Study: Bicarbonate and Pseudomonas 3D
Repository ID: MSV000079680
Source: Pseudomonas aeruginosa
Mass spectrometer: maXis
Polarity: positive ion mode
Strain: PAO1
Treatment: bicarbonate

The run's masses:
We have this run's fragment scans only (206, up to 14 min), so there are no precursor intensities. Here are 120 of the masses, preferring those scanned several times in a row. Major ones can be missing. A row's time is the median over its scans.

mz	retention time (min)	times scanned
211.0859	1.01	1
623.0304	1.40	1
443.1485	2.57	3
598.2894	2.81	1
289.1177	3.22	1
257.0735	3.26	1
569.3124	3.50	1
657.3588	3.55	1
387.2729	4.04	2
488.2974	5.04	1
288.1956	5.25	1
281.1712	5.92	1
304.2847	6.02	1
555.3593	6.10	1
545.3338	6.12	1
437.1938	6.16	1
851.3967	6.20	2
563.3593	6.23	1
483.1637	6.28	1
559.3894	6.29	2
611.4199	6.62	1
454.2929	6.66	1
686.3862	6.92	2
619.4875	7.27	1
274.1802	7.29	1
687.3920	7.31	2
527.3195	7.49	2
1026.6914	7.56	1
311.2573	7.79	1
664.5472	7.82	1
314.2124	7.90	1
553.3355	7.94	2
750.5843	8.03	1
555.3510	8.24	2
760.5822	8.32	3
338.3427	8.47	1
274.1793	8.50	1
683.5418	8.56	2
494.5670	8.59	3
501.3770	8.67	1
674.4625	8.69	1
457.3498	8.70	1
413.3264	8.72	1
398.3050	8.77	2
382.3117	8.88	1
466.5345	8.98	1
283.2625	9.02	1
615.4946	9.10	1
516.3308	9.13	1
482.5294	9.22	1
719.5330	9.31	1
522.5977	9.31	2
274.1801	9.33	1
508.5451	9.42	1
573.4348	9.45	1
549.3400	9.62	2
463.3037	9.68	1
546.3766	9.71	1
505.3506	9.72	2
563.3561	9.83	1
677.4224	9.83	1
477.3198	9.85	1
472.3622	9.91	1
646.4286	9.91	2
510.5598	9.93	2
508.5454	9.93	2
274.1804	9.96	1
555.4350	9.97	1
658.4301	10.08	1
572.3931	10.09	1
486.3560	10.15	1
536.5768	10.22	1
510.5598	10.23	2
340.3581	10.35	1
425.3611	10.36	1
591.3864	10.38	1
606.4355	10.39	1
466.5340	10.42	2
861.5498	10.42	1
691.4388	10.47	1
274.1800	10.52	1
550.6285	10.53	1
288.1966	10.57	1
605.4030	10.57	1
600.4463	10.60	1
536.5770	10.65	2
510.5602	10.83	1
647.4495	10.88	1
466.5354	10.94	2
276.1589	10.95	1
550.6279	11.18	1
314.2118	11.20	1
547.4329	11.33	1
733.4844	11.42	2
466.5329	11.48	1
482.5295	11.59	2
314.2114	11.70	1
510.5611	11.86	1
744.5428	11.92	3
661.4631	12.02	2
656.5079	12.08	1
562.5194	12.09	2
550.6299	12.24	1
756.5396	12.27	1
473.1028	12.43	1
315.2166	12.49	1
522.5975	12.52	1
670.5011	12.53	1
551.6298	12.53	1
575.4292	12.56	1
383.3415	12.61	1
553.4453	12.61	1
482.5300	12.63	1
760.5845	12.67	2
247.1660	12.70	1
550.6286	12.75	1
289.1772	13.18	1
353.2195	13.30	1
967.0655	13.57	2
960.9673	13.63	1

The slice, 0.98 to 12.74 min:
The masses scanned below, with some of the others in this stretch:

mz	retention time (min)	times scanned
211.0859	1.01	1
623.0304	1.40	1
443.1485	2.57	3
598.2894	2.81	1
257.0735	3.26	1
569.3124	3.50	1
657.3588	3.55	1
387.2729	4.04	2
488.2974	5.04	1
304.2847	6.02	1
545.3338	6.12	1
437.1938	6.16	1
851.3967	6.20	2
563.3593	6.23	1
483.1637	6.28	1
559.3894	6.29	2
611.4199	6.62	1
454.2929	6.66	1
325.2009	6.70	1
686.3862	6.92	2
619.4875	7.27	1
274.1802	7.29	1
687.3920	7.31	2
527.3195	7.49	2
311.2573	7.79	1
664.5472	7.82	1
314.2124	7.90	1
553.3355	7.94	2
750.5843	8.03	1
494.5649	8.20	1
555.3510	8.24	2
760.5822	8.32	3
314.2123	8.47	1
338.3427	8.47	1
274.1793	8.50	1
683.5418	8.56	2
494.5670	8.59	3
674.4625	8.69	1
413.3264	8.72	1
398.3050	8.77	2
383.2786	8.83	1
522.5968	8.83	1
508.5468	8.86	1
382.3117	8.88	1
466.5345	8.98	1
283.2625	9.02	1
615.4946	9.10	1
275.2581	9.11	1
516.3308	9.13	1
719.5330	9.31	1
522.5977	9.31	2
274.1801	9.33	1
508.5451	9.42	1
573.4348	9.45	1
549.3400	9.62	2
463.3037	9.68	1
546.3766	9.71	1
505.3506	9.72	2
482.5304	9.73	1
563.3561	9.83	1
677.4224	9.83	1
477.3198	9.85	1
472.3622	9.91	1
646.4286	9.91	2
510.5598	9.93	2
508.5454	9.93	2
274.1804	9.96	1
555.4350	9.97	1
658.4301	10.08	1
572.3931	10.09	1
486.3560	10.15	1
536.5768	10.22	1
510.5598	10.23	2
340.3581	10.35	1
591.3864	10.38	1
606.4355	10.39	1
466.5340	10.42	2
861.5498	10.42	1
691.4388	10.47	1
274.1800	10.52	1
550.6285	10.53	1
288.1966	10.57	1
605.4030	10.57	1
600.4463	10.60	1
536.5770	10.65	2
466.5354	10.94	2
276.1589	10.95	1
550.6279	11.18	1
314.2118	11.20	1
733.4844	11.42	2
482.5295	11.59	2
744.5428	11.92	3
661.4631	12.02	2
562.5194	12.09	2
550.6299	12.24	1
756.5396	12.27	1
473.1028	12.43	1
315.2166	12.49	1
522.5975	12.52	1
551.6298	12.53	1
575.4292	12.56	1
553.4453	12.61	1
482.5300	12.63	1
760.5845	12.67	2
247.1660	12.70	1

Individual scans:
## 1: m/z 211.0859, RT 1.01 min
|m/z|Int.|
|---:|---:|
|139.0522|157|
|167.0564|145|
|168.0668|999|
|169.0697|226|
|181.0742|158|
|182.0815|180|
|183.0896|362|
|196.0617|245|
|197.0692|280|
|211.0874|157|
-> Ion C13H11N2O+, likely [M+H]+ of C13H10N2O; structure open.
Fragment ions: m/z 168.0668 C11H8N2+•; m/z 196.0617 C12H8N2O+•; m/z 197.0692 C12H9N2O+ loss of CH2; m/z 211.0874 C13H11N2O+ precursor
Possible structures (probability): 0.32 Pyocyanin, C[n+]1c2ccccc2nc2c([O-])cccc21 as [M+H]+; 0.11 C[n+]1c2ccccc2nc2cc(O)ccc21 as [M]+; 0.11 1-Methoxyphenazine, COc1cccc2nc3ccccc3nc12 as [M+H]+; 0.46 not listed

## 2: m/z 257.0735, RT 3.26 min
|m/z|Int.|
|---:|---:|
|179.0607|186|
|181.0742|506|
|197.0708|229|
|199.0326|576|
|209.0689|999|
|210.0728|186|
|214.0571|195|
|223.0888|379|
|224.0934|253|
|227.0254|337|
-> Ion formula probably C14H13N2OS+. Much of the strong signal is not assigned to this ion.

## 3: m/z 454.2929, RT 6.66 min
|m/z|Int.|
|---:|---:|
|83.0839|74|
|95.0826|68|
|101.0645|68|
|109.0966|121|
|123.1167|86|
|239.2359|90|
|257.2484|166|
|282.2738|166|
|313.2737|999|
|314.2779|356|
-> LPE 16:0, C21H44NO7P, [M+H]+; lysophosphatidylethanolamine by its class-specific fragments. Branching and the place of the chain on the backbone are not determined.
Fragment ions: m/z 123.1167 C9H15+; m/z 239.2359 C16H31O+; m/z 257.2484 C16H33O2+ loss of C5H12NO5P; m/z 313.2737 C19H37O3+ loss of C2H8NO4P

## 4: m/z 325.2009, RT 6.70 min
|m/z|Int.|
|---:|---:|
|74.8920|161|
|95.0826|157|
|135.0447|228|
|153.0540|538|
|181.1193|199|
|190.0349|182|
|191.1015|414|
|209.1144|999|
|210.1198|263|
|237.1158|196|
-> Ion formula probably C18H29O5+. Much of the strong signal is not assigned to this ion.

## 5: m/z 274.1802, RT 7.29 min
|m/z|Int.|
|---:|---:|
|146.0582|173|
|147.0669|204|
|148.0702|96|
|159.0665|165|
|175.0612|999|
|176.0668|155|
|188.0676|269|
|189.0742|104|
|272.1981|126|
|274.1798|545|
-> Ion C17H24NO2+, likely [M+H]+ of C17H23NO2; structure open.
Fragment ions: m/z 147.0669 C9H9NO+•; m/z 159.0665 C10H9NO+•; m/z 175.0612 C10H9NO2+•; m/z 274.1798 C17H24NO2+ precursor
Possible structures for C17H23NO2 [M+H]+ (probability): 0.09 1-hydroxy-2-octylquinolin-4-one, CCCCCCCCc1cc(=O)c2ccccc2n1O; 0.08 3-hydroxy-2-octyl-1H-quinolin-4-one, CCCCCCCCc1nc2ccccc2c(O)c1O (in silico); 0.83 not listed

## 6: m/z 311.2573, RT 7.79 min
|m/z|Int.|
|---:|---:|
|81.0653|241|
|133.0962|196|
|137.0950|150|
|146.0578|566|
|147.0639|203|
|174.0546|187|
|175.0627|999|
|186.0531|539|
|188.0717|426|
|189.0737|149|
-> Not annotated.

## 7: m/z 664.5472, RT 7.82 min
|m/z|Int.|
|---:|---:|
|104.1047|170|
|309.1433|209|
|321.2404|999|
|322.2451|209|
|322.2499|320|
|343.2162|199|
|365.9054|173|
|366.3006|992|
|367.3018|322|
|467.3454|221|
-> Ion formula probably C40H74NO6+. A better scan would help confirm this.

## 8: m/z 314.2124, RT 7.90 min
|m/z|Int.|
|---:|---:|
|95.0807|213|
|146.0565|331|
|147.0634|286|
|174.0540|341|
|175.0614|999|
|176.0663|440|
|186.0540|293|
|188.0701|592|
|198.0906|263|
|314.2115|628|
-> Ion C20H28NO2+, likely [M+H]+ of C20H27NO2; structure open.

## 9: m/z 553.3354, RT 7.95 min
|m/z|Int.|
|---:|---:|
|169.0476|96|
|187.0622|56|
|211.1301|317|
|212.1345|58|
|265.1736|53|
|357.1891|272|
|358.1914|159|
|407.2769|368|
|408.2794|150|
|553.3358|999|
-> Ion C28H50NaO9+, likely [M+Na]+ of C28H50O9; structure open. Likely class: Fatty Acyls. A better scan would help confirm this.
Fragment ions: m/z 169.0476 C6H10NaO4+; m/z 211.1301 C10H20NaO3+; m/z 407.2769 C22H40NaO5+ loss of C6H10O4; m/z 553.3358 C28H50NaO9+ precursor
Possible structures for C28H50O9 [M+Na]+ (probability): 0.17 CCCCC=CCCCC(CC(=O)OC(CCCCCCC)CC(=O)O)OC1OC(C)C(O)C(O)C1O; 0.14 CCCCCCCC=CC(CC(=O)O)OC(=O)CC(CCCCCCC)OC1OC(C)C(O)C(O)C1O (in silico); 0.69 not listed

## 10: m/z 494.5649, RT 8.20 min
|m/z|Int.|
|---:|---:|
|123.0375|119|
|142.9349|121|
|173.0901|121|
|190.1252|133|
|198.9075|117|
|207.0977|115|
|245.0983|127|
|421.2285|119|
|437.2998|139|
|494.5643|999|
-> Ion formula probably C34H72N+. A better scan would help confirm this. Much of the strong signal is not assigned to this ion.

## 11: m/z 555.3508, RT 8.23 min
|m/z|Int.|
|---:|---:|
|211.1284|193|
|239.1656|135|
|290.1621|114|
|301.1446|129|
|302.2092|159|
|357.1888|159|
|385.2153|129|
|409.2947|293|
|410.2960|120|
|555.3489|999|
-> Ion formula C28H52NaO9+; adduct and structure open. A better scan would help confirm this.

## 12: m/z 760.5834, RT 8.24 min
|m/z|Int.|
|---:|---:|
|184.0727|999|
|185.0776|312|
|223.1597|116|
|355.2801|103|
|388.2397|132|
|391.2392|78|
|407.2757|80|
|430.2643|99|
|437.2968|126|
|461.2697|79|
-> PC 34:1, C42H82NO8P, [M+H]+; phosphatidylcholine by its class-specific fragments.
Fragment ions: m/z 184.0727 C5H15NO4P+

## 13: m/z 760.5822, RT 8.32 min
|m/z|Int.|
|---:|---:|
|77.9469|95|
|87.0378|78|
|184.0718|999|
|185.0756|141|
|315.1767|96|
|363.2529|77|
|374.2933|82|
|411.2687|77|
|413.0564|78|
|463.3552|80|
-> Level 3: PC 34:1 | C42H82NO8P | [M+H]+. Only the total of carbons and double bonds is known.
Fragment ions: m/z 184.0718 C5H15NO4P+; m/z 363.2529 C22H35O4+; m/z 463.3552 C25H52O5P+

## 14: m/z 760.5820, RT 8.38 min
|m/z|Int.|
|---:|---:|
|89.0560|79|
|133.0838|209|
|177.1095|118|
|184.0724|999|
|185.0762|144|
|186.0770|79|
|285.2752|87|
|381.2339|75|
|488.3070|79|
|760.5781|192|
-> Fragments are those of a phosphatidylcholine. Mass fits PC 34:1, C42H82NO8P, as [M+H]+. Only the total of carbons and double bonds is known.
Fragment ions: m/z 184.0724 C5H15NO4P+; m/z 760.5781 C42H83NO8P+ precursor

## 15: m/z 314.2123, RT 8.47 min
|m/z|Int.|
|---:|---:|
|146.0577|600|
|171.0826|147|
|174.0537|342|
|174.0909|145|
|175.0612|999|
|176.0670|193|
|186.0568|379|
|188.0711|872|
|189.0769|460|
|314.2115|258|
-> Ion C20H28NO2+, likely [M+H]+ of C20H27NO2; structure open.

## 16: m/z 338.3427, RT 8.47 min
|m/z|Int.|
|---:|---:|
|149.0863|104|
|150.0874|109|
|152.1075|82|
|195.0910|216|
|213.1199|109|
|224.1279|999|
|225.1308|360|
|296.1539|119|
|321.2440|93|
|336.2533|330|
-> Unassigned.

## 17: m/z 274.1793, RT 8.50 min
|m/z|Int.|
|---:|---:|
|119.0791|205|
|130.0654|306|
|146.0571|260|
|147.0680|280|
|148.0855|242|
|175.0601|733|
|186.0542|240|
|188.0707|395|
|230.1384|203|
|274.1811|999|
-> Ion formula probably C17H24NO2+. Much of the strong signal is not assigned to this ion.

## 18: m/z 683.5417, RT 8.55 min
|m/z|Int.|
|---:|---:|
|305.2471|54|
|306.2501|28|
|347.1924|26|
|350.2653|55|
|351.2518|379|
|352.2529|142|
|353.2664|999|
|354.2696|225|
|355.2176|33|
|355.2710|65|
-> Ion formula C38H76NaO8+; adduct and structure open. A better scan would help confirm this.
Fragment ions: m/z 305.2471 C20H33O2+

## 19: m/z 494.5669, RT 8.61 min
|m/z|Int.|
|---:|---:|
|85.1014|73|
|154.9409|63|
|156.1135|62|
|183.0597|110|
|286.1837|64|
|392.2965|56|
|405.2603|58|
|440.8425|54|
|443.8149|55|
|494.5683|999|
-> Ion formula probably C34H72N+. A better scan would help confirm this.

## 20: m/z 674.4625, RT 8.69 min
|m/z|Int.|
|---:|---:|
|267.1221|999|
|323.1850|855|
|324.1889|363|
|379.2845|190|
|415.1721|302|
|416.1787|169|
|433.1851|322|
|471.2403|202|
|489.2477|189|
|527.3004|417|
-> [M+NH4]+ of C39H60O8, probably CC(C)(C)c1cc(CCC(=O)OCC(CO)(CO)COC(=O)CCc2cc(C(C)(C)C)c(O)c(C(C)(C)C)c2)cc(C(C)(C)C)c1O. A better scan would help confirm this.
Fragment ions: m/z 267.1221 C14H19O5+; m/z 323.1850 C18H27O5+; m/z 379.2845 C23H39O4+; m/z 433.1851 C23H29O8+; m/z 489.2477 C27H37O8+ loss of C12H27N
Possible structures for C39H60O8 [M+NH4]+ (probability): 0.73 CC(C)(C)c1cc(CCC(=O)OCC(CO)(CO)COC(=O)CCc2cc(C(C)(C)C)c(O)c(C(C)(C)C)c2)cc(C(C)(C)C)c1O; 0.27 not listed

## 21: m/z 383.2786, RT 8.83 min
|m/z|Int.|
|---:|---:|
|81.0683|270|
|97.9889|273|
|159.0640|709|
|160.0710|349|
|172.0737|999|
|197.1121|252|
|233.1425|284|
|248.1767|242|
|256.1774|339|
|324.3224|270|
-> Ion formula probably C22H39O5+.

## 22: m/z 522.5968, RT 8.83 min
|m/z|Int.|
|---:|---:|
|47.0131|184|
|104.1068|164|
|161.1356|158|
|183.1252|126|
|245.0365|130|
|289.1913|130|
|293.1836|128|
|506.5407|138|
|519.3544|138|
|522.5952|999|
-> Ion formula probably C36H76N+. Much of the strong signal is not assigned to this ion.

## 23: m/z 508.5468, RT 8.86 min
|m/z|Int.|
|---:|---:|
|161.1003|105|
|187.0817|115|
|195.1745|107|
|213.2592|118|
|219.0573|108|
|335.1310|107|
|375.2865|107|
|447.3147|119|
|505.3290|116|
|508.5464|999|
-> Ion formula probably C34H70NO+. A better scan would help confirm this. Much of the strong signal is not assigned to this ion.

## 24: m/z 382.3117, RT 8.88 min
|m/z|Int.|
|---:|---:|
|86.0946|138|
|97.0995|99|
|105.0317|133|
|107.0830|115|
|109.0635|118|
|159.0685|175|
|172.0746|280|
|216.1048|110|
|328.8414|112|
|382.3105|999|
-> Ion formula probably C26H40NO+. A better scan would help confirm this.

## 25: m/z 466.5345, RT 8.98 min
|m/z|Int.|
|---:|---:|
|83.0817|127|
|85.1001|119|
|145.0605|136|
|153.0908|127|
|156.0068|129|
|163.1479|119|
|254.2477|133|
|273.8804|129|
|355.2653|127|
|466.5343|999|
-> Ion formula probably C32H68N+. Much of the strong signal is not assigned to this ion.

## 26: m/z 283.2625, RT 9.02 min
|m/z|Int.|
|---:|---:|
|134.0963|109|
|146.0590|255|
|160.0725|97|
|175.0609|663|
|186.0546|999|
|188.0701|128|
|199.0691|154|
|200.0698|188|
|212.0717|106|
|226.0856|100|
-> Ion formula probably C18H35O2+. A better scan would help confirm this. Much of the strong signal is not assigned to this ion.

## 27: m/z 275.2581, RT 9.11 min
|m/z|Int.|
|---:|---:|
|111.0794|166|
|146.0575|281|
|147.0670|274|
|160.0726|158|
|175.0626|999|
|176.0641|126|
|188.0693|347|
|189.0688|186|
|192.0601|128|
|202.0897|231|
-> No confident match or formula.

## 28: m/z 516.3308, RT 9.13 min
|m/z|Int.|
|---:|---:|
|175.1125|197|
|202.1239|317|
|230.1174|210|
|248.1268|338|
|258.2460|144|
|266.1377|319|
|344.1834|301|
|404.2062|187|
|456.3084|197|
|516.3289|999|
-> Neutral losses: C2H4O2 to 456.3084.

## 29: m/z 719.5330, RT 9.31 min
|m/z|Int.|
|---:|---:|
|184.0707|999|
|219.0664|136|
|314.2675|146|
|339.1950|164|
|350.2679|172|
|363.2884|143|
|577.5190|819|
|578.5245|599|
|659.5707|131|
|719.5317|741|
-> Ion formula probably C38H76N2O8P+.
Fragment ions: m/z 314.2675 C18H36NO3+; m/z 350.2679 C21H36NO3+; m/z 363.2884 C23H39O3+; m/z 578.5245 C33H73NO4P+ loss of C5H3NO4; m/z 719.5317 C38H76N2O8P+ precursor

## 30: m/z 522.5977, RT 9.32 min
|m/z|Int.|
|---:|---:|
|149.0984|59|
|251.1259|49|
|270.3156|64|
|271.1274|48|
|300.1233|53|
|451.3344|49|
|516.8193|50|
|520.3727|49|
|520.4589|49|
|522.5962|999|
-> Ion formula probably C36H76N+.

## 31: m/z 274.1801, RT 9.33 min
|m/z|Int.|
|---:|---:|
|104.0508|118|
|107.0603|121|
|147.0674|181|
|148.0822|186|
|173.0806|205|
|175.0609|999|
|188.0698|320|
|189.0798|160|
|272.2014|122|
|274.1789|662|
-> Ion formula C17H24NO2+; adduct and structure open. A better scan would help confirm this. Much of the strong signal is not assigned to this ion.

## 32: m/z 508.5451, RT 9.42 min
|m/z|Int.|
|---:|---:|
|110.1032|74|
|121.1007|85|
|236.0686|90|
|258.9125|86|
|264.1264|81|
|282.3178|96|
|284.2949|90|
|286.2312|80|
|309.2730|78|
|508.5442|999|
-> Ion formula probably C34H70NO+.

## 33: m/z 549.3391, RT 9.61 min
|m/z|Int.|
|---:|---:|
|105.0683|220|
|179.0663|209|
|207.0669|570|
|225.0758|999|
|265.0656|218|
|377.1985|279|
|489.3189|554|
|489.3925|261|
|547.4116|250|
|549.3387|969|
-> Ion formula probably C29H50NaO8+. A better scan would help confirm this.

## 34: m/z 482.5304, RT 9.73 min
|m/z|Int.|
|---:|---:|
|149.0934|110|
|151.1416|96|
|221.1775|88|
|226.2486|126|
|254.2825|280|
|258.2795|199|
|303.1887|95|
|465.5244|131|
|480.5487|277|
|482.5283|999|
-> Ion formula probably C32H68NO+. A better scan would help confirm this.

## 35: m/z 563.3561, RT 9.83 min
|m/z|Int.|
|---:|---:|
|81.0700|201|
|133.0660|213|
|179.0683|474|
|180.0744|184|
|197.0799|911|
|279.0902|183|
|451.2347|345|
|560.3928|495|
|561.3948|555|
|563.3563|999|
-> Low-mass fragments fit 81.0700 C6H9+.

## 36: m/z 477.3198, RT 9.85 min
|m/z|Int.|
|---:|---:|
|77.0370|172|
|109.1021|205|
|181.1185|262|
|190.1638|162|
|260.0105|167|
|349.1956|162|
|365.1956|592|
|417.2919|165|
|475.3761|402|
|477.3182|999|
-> Ion formula probably C26H46NaO6+. A better scan would help confirm this.

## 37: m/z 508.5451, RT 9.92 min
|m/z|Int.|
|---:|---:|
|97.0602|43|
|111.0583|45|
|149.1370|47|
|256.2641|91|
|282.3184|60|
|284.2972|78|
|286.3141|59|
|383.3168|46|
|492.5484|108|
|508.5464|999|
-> Ion formula probably C34H70NO+.

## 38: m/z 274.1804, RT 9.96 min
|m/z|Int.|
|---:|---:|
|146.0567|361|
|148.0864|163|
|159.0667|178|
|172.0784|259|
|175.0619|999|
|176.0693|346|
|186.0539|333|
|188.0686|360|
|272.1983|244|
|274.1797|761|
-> Ion C17H24NO2+, likely [M+H]+ of C17H23NO2; structure open.

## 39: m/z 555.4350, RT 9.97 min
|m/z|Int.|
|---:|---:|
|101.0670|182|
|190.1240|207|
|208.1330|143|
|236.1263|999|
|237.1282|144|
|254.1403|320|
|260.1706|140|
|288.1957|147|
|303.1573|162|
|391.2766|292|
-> Ion formula probably C31H59N2O6+. This ion alone may not settle the call.
Fragment ions: m/z 208.1330 C12H18NO2+; m/z 236.1263 C13H18NO3+; m/z 254.1403 C16H18N2O+•; m/z 288.1957 C18H26NO2+; m/z 303.1573 C18H23O4+; m/z 391.2766 C19H39N2O6+ loss of C12H20

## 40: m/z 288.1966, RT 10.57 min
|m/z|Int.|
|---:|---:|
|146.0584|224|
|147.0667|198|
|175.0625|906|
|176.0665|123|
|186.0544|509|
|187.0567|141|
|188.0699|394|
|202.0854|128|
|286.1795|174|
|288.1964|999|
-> Ion formula C18H26NO2+; adduct and structure open. Likely class: Quinolines and derivatives.
Fragment ions: m/z 147.0667 C9H9NO+•; m/z 175.0625 C10H9NO2+•; m/z 188.0699 C11H10NO2+ loss of C7H16; m/z 202.0854 C12H12NO2+ loss of C6H14; m/z 288.1964 C18H26NO2+ precursor

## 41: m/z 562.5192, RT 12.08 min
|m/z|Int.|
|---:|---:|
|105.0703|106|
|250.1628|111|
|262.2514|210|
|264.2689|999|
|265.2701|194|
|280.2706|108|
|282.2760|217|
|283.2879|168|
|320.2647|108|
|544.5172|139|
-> ceramide; Cer 18:1;O2/18:2; C36H67NO3; [M+H]+.
Fragment ions: m/z 105.0703 C8H9+; m/z 262.2514 C18H32N+; m/z 264.2689 C18H34N+

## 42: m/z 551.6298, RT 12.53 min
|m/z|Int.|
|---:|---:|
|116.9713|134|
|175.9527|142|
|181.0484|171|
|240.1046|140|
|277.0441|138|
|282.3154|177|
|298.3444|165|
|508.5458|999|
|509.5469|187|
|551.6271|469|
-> Unassigned.

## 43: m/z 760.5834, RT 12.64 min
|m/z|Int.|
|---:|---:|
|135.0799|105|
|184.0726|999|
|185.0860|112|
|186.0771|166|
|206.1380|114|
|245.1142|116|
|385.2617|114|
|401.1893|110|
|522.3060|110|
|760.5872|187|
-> PC 34:1, C42H82NO8P, [M+H]+; phosphatidylcholine by its class-specific fragments.
Fragment ions: m/z 135.0799 C9H11O+; m/z 184.0726 C5H15NO4P+; m/z 206.1380 C9H20NO4+; m/z 245.1142 C8H22O6P+; m/z 385.2617 C24H35NO3+•; m/z 760.5872 C42H83NO8P+ precursor

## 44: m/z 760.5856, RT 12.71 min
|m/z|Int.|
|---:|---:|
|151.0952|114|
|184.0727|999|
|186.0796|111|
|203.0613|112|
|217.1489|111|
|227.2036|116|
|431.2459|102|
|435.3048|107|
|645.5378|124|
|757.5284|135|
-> PC 34:1, C42H82NO8P, [M+H]+; phosphatidylcholine by its class-specific fragments.
Fragment ions: m/z 151.0952 C6H15O4+; m/z 184.0727 C5H15NO4P+; m/z 645.5378 C41H74O3P+

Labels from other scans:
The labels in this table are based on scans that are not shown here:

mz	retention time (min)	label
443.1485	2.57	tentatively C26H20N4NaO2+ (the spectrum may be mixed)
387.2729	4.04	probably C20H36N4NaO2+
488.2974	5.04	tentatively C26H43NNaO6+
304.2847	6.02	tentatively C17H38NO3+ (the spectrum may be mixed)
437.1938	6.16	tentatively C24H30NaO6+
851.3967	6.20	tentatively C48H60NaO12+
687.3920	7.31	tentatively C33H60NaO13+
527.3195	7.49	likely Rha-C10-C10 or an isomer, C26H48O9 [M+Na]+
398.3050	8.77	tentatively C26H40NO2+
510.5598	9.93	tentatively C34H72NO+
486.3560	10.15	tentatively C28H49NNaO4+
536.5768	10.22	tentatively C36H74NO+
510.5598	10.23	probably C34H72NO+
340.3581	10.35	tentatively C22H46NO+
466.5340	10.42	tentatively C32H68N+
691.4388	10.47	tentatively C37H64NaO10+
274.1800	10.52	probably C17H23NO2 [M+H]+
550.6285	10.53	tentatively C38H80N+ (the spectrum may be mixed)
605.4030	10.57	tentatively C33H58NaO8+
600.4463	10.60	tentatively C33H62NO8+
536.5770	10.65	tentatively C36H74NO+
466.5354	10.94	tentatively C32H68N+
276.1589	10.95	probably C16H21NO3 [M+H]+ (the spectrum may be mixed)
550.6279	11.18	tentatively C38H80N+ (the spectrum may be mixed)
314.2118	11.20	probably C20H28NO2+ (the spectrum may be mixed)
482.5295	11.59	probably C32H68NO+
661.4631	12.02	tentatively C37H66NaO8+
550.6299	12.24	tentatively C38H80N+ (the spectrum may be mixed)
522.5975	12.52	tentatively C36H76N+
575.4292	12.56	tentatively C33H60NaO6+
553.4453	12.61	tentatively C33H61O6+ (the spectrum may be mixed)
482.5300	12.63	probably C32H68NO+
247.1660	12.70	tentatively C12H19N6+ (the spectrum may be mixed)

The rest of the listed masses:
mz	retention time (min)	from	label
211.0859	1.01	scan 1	probably C13H10N2O [M+H]+
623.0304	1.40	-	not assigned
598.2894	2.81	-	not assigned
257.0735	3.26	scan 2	tentatively C14H13N2OS+ (the spectrum may be mixed)
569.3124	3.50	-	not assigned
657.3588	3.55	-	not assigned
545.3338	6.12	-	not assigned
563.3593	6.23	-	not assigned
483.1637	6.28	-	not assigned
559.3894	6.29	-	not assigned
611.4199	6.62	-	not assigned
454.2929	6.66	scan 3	LPE 16:0, C21H44NO7P [M+H]+
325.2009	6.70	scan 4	tentatively C18H29O5+ (the spectrum may be mixed)
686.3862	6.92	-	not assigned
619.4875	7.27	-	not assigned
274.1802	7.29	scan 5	probably C17H23NO2 [M+H]+
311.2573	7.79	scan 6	not assigned
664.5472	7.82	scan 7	tentatively C40H74NO6+
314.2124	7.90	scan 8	probably C20H27NO2 [M+H]+
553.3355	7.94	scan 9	probably C28H50O9 [M+Na]+
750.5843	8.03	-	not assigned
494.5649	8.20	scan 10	tentatively C34H72N+ (the spectrum may be mixed)
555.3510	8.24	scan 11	probably C28H52NaO9+
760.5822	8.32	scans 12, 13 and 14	PC 34:1, C42H82NO8P [M+H]+
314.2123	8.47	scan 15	probably C20H27NO2 [M+H]+
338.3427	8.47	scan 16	not assigned
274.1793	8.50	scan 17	tentatively C17H24NO2+ (the spectrum may be mixed)
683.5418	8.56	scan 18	probably C38H76NaO8+
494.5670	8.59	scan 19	tentatively C34H72N+
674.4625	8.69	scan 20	likely CC(C)(C)c1cc(CCC(=O)OCC(CO)(CO)COC(=O)CCc2cc(C(C)(C)C)c(O)c(C(C)(C)C)c2)cc(C(C)(C)C)c1O, C39H60O8 [M+NH4]+, usually a lab contaminant
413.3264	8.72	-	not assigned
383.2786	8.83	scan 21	tentatively C22H39O5+
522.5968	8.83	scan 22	tentatively C36H76N+ (the spectrum may be mixed)
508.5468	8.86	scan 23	tentatively C34H70NO+ (the spectrum may be mixed)
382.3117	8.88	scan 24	tentatively C26H40NO+
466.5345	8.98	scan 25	tentatively C32H68N+ (the spectrum may be mixed)
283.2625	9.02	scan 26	tentatively C18H35O2+ (the spectrum may be mixed)
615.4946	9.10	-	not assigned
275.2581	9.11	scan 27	not assigned
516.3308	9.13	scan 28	not assigned
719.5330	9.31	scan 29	tentatively C38H76N2O8P+
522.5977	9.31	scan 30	tentatively C36H76N+
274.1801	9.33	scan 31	probably C17H24NO2+ (the spectrum may be mixed)
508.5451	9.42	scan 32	tentatively C34H70NO+
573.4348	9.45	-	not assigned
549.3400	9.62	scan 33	tentatively C29H50NaO8+
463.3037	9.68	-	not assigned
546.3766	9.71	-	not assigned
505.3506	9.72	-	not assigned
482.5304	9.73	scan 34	tentatively C32H68NO+
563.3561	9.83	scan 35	not assigned
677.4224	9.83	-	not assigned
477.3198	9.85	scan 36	tentatively C26H46NaO6+
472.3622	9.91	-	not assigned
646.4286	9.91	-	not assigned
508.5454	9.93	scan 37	tentatively C34H70NO+
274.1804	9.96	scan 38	probably C17H23NO2 [M+H]+
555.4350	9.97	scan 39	tentatively C31H59N2O6+
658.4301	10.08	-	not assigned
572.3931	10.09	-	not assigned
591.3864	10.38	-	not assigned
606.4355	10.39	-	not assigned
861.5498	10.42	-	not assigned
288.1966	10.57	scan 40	C18H26NO2+
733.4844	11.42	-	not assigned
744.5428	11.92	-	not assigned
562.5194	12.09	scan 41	Cer 18:1;O2/18:2, C36H67NO3 [M+H]+
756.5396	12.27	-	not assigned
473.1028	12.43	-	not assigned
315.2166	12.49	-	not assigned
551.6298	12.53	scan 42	not assigned
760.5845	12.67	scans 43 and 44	PC 34:1, C42H82NO8P [M+H]+